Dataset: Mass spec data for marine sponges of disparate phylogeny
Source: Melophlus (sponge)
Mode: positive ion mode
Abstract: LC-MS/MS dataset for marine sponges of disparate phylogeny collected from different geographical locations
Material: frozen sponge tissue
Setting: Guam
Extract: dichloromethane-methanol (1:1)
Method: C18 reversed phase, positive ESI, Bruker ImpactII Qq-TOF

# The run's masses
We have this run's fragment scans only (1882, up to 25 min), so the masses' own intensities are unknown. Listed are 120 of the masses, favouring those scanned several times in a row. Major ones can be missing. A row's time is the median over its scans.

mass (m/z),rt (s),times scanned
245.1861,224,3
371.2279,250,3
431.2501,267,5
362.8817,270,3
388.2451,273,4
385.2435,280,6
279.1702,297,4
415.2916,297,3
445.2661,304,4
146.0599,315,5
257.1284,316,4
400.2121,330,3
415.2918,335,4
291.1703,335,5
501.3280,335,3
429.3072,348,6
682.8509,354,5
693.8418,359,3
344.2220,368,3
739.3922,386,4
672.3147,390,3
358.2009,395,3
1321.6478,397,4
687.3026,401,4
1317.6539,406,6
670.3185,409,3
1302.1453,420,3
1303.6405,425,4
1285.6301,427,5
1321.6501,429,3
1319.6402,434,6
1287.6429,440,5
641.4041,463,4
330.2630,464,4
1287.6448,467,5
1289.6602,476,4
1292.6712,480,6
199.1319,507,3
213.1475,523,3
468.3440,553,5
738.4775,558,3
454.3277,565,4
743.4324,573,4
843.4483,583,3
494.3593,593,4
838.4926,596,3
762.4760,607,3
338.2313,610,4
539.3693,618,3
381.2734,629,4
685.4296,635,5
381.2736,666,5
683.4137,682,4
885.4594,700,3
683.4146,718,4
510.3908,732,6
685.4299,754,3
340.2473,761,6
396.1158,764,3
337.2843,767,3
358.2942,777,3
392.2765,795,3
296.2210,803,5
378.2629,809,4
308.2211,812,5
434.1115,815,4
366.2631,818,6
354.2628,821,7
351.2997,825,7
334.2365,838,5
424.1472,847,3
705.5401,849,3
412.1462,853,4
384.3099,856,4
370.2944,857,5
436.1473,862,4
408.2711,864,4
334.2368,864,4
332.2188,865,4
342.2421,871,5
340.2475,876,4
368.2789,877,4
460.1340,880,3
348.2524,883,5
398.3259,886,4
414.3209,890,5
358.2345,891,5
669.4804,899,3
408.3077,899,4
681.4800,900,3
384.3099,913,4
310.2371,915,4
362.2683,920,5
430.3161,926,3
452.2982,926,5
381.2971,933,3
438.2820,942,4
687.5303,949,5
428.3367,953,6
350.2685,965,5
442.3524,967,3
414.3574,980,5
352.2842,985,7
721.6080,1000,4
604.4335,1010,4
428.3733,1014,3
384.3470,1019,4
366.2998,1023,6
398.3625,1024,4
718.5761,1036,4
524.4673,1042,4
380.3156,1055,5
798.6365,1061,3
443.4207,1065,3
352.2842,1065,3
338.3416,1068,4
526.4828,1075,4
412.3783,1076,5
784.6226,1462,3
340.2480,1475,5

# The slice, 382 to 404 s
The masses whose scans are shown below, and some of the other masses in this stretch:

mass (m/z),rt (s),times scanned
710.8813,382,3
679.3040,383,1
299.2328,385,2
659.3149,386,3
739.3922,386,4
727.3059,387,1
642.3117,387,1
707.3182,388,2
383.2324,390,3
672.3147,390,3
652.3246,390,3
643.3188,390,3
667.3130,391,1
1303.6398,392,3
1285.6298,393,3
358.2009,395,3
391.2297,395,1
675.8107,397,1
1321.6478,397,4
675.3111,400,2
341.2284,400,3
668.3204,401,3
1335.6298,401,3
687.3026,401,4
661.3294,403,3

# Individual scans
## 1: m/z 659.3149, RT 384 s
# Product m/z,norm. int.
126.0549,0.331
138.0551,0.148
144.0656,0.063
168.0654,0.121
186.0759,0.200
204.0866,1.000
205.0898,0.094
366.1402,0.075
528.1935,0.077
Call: Low-mass fragments fit 144.0656 C6H10NO3+, 138.0551 C7H8NO2+. No confident formula. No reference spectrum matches.

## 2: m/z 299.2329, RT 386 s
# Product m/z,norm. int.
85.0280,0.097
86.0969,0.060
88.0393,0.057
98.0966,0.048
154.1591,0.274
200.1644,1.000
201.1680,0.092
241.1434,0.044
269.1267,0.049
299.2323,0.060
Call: Ion formula probably C16H31N2O3+. (p = 0.66).
Peak formulas, by exact mass:
- 299.2323: precursor
- 200.1644: C11H22NO2+ (C5H9NO lost)
- 154.1591: C10H20N+
- 98.0966: C6H12N+
- 88.0393: C3H6NO2+
- 86.0969: C5H12N+
- 85.0280: C4H5O2+

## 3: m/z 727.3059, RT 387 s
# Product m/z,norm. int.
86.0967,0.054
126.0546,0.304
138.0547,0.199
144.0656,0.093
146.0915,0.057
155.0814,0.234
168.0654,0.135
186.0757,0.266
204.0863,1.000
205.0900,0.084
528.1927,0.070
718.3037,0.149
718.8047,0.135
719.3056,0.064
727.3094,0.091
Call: Low-mass fragments fit 146.0915 C5H12N3O2+, 144.0656 C6H10NO3+, 86.0967 C5H12N+. No confident formula. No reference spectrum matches.

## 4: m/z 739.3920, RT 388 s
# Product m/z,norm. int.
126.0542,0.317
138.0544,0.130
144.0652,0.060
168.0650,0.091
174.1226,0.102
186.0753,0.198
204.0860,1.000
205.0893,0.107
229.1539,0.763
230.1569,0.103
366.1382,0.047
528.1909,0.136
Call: Low-mass fragments fit 174.1226 C7H16N3O2+, 144.0652 C6H10NO3+. No confident formula. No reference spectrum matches.

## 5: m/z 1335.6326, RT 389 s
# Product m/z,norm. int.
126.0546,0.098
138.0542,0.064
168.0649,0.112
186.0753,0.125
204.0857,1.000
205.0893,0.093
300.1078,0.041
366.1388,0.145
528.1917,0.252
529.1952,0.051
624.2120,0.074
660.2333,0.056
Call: The ion is C62H99N2O29+. (p = 0.98).
Peak formulas, by exact mass:
- 366.1388: C14H24NO10+
- 300.1078: C13H18NO7+
- 204.0857: C8H14NO5+
- 186.0753: C8H12NO4+
- 168.0649: C8H10NO3+
- 138.0542: C7H8NO2+
- 126.0546: C6H8NO2+

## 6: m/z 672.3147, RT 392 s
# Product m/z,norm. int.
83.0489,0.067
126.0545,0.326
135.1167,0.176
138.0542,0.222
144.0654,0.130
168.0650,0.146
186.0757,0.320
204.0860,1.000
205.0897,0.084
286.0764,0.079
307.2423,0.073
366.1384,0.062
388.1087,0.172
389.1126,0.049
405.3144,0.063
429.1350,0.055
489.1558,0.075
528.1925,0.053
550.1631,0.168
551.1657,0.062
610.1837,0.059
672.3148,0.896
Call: Low-mass fragments fit 144.0654 C6H10NO3+, 135.1167 C10H15+. No confident formula. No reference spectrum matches.

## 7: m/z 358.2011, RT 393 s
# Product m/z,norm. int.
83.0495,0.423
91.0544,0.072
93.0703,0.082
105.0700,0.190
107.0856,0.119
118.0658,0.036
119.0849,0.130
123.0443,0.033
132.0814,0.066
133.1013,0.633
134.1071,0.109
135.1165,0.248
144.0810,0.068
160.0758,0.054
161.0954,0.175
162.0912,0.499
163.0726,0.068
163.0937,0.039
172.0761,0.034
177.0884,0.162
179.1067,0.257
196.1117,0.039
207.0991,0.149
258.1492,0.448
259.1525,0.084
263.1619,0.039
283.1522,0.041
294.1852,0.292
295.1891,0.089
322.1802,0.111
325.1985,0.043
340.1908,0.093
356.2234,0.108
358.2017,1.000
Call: The ion is C21H28NO4+. (p = 0.98).
Peak formulas, by exact mass:
- 358.2017: precursor
- 340.1908: C21H26NO3+ (H2O lost)
- 322.1802: C21H24NO2+ (2 H2O lost)
- 294.1852: C20H24NO+ (CH2O2 + H2O lost)
- 263.1619: C16H23O3+ (C5H5NO lost)
- 258.1492: C16H20NO2+
- 196.1117: C14H14N+
- 179.1067: C11H15O2+
- 172.0761: C11H10NO+
- 162.0912: C10H12NO+
- 161.0954: C11H13O+
- 160.0758: C10H10NO+
- 144.0810: C10H10N+
- 135.1165: C10H15+
- 133.1013: C10H13+
- 132.0814: C9H10N+
- 123.0443: C7H7O2+
- 119.0849: C9H11+
- 118.0658: C8H8N+
- 107.0856: C8H11+
- 105.0700: C8H9+
- 93.0703: C7H9+
- 91.0544: C7H7+
- 83.0495: C5H7O+

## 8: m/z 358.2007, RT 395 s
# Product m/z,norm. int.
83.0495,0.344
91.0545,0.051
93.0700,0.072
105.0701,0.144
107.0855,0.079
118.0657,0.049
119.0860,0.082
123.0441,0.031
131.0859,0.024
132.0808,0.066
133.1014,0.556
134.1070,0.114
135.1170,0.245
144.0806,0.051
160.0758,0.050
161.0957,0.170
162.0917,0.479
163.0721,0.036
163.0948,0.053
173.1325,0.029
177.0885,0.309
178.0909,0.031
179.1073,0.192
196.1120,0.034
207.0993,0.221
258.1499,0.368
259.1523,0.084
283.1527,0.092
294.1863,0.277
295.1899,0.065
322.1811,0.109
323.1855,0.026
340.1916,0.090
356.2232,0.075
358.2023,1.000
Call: The ion is C21H28NO4+. (p = 0.98).
Peak formulas, by exact mass:
- 358.2023: precursor
- 340.1916: C21H26NO3+ (H2O lost)
- 322.1811: C21H24NO2+ (2 H2O lost)
- 294.1863: C20H24NO+ (CH2O2 + H2O lost)
- 258.1499: C16H20NO2+
- 196.1120: C14H14N+
- 179.1073: C11H15O2+
- 173.1325: C13H17+
- 162.0917: C10H12NO+
- 161.0957: C11H13O+
- 160.0758: C10H10NO+
- 144.0806: C10H10N+
- 135.1170: C10H15+
- 133.1014: C10H13+
- 132.0808: C9H10N+
- 131.0859: C10H11+
- 123.0441: C7H7O2+
- 119.0860: C9H11+
- 118.0657: C8H8N+
- 107.0855: C8H11+
- 105.0701: C8H9+
- 93.0700: C7H9+
- 91.0545: C7H7+
- 83.0495: C5H7O+

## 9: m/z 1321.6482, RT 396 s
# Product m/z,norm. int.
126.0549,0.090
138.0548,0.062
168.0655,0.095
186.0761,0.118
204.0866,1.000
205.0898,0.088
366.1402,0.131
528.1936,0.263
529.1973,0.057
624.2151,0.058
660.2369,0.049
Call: The ion is C62H101N2O28+. (p = 0.99). Class: Steroids and steroid derivatives.
Peak formulas, by exact mass:
- 366.1402: C14H24NO10+
- 204.0866: C8H14NO5+
- 186.0761: C8H12NO4+
- 168.0655: C8H10NO3+
- 138.0548: C7H8NO2+
- 126.0549: C6H8NO2+

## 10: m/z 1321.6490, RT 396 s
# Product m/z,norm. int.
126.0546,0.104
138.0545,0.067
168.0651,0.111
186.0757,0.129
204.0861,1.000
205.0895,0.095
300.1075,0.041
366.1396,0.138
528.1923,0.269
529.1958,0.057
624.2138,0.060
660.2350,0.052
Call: The ion is C62H101N2O28+. (p = 0.99).
Peak formulas, by exact mass:
- 366.1396: C14H24NO10+
- 300.1075: C13H18NO7+
- 204.0861: C8H14NO5+
- 186.0757: C8H12NO4+
- 168.0651: C8H10NO3+
- 138.0545: C7H8NO2+
- 126.0546: C6H8NO2+

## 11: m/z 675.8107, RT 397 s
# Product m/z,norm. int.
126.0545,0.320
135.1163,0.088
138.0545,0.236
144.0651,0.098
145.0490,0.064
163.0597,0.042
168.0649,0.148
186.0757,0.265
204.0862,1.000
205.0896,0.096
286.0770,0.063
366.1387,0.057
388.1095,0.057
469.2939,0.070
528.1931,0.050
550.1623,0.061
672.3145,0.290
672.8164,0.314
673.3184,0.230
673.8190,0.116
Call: Low-mass fragments fit 144.0651 C6H10NO3+, 135.1163 C10H15+. No confident formula. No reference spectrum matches.

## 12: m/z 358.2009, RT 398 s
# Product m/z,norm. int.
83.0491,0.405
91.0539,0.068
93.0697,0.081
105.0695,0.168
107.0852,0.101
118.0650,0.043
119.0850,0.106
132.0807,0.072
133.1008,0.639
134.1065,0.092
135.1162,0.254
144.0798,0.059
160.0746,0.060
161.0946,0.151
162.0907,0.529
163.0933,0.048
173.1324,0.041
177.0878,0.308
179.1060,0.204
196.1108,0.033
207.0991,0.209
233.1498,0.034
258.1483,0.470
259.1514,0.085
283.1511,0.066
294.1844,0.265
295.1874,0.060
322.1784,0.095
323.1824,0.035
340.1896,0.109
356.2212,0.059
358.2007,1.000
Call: The ion is C21H28NO4+. (p = 0.98).
Peak formulas, by exact mass:
- 358.2007: precursor
- 340.1896: C21H26NO3+ (H2O lost)
- 322.1784: C21H24NO2+ (2 H2O lost)
- 294.1844: C20H24NO+ (CH2O2 + H2O lost)
- 258.1483: C16H20NO2+
- 196.1108: C14H14N+
- 179.1060: C11H15O2+
- 173.1324: C13H17+
- 162.0907: C10H12NO+
- 161.0946: C11H13O+
- 160.0746: C10H10NO+
- 144.0798: C10H10N+
- 135.1162: C10H15+
- 133.1008: C10H13+
- 132.0807: C9H10N+
- 119.0850: C9H11+
- 118.0650: C8H8N+
- 107.0852: C8H11+
- 105.0695: C8H9+
- 93.0697: C7H9+
- 91.0539: C7H7+
- 83.0491: C5H7O+

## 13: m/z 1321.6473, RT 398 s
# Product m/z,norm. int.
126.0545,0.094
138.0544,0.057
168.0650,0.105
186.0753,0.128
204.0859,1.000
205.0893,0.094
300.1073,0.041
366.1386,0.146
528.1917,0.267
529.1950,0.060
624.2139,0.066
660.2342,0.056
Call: The ion is C62H101N2O28+. (p = 0.99).
Peak formulas, by exact mass:
- 366.1386: C14H24NO10+
- 300.1073: C13H18NO7+
- 204.0859: C8H14NO5+
- 186.0753: C8H12NO4+
- 168.0650: C8H10NO3+
- 138.0544: C7H8NO2+
- 126.0545: C6H8NO2+

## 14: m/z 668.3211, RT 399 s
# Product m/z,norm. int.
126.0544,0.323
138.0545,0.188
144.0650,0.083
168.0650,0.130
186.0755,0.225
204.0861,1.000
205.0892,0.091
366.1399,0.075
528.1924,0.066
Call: Low-mass fragments fit 144.0650 C6H10NO3+. Candidate ion formulas, none certain: C40H46NO8+, score 0.10. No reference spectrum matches.

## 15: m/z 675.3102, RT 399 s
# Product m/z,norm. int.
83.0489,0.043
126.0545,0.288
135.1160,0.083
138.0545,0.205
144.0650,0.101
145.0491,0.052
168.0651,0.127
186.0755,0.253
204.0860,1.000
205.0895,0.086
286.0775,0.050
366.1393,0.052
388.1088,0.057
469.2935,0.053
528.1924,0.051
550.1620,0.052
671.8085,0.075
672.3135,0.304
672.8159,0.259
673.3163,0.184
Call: Low-mass fragments fit 144.0650 C6H10NO3+, 135.1160 C10H15+. No confident formula. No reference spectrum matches.

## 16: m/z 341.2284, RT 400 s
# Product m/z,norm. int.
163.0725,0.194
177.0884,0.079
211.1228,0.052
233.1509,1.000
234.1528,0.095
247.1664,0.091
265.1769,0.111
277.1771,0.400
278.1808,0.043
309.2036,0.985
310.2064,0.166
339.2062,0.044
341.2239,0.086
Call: Precursor loses CH4O to 309.2036. No confident formula. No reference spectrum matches.

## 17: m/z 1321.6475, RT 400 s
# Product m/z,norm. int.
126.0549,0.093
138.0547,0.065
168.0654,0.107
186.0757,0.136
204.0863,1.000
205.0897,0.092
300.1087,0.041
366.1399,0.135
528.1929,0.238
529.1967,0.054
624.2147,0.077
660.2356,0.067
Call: The ion is C62H101N2O28+. (p = 0.99).
Peak formulas, by exact mass:
- 366.1399: C14H24NO10+
- 300.1087: C13H18NO7+
- 204.0863: C8H14NO5+
- 186.0757: C8H12NO4+
- 168.0654: C8H10NO3+
- 138.0547: C7H8NO2+
- 126.0549: C6H8NO2+

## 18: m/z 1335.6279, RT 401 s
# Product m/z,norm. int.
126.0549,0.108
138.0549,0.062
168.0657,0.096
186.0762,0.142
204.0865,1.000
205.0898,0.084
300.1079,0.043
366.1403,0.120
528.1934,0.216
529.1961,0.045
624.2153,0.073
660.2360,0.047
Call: Likely formula C62H98N2O29 ([M+H]+, ion C62H99N2O29+). (p = 0.97).
Peak formulas, by exact mass:
- 366.1403: C14H24NO10+
- 300.1079: C13H18NO7+
- 204.0865: C8H14NO5+
- 186.0762: C8H12NO4+
- 168.0657: C8H10NO3+
- 138.0549: C7H8NO2+
- 126.0549: C6H8NO2+
Chance of each structure for C62H98N2O29 [M+H]+:
- CC(=O)NC1C(OC2C(OC3C(CO)OC(OC4CCC5(C)C(CCC6=C7C(=O)CC(C(C)CC(=O)C=C(C)C)C7(C)CCC65O)C4(C)C)C(O)(NC(C)=O)C3O)OCC(O)C2O)OC(COC2OC(CO)C(O)C(O)C2OC2OC(CO)C(O)C(O)C2O)C(O)C1O, p=24%
- CC(=O)NC1C(OC2COC(OC3CCC4(C)C(CCC5=C6C(=O)CC(C(C)CC(=O)C=C(C)CO)C6(C)CCC54O)C3(C)C)C(OC3OC(COC4OC(CO)C(O)C(O)C4OC4OC(CO)C(O)C(O)C4O)C(O)C(O)C3NC(C)=O)C2O)OC(CO)C(O)C1O (in silico), p=5%
- CC(=O)NC1C(OC2COC(OC3CCC4(C)C(CCC5=C6C(=O)CC(C(C)CC(=O)C=C(C)C)C6(C)CCC54O)C3(C)CO)C(OC3OC(COC4OC(CO)C(O)C(O)C4OC4OC(CO)C(O)C(O)C4O)C(O)C(O)C3NC(C)=O)C2O)OC(CO)C(O)C1O (in silico), p=3%
- other, p=68%

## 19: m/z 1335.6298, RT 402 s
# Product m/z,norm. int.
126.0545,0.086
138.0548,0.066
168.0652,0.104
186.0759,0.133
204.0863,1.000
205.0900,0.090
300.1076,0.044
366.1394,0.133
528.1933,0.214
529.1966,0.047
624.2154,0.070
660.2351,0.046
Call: The ion is C62H99N2O29+. (p = 0.98). Class: Steroids and steroid derivatives.
Peak formulas, by exact mass:
- 366.1394: C14H24NO10+
- 300.1076: C13H18NO7+
- 204.0863: C8H14NO5+
- 186.0759: C8H12NO4+
- 168.0652: C8H10NO3+
- 138.0548: C7H8NO2+
- 126.0545: C6H8NO2+

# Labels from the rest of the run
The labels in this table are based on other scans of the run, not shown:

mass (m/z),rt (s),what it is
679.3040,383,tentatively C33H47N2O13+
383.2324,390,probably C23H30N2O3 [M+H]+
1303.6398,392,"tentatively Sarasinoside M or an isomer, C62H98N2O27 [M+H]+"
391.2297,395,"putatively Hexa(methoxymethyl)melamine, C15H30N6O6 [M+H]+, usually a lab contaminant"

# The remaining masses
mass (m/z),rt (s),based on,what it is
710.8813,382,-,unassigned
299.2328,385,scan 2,tentatively C16H31N2O3+
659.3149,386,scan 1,unassigned
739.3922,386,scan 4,unassigned
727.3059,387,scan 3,unassigned
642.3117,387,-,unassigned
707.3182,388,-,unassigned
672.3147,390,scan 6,unassigned
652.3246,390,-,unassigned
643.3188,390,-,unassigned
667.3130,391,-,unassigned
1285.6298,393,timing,probably [M+H-H2O]+ of the molecule that gives 1303.6398 (tentatively Sarasinoside M or an isomer)
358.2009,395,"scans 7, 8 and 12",C21H28NO4+
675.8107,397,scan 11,unassigned
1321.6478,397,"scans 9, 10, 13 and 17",C62H101N2O28+
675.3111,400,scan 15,unassigned
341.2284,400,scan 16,unassigned
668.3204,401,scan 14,unassigned
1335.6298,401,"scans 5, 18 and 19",probably C62H98N2O29 [M+H]+
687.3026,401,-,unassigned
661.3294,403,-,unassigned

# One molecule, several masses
- At 392 s, 2 masses probably come from one molecule, tentatively Sarasinoside M or an isomer (C62H98N2O27): 1303.6398 [M+H]+ and 1285.6298 [M+H-H2O]+.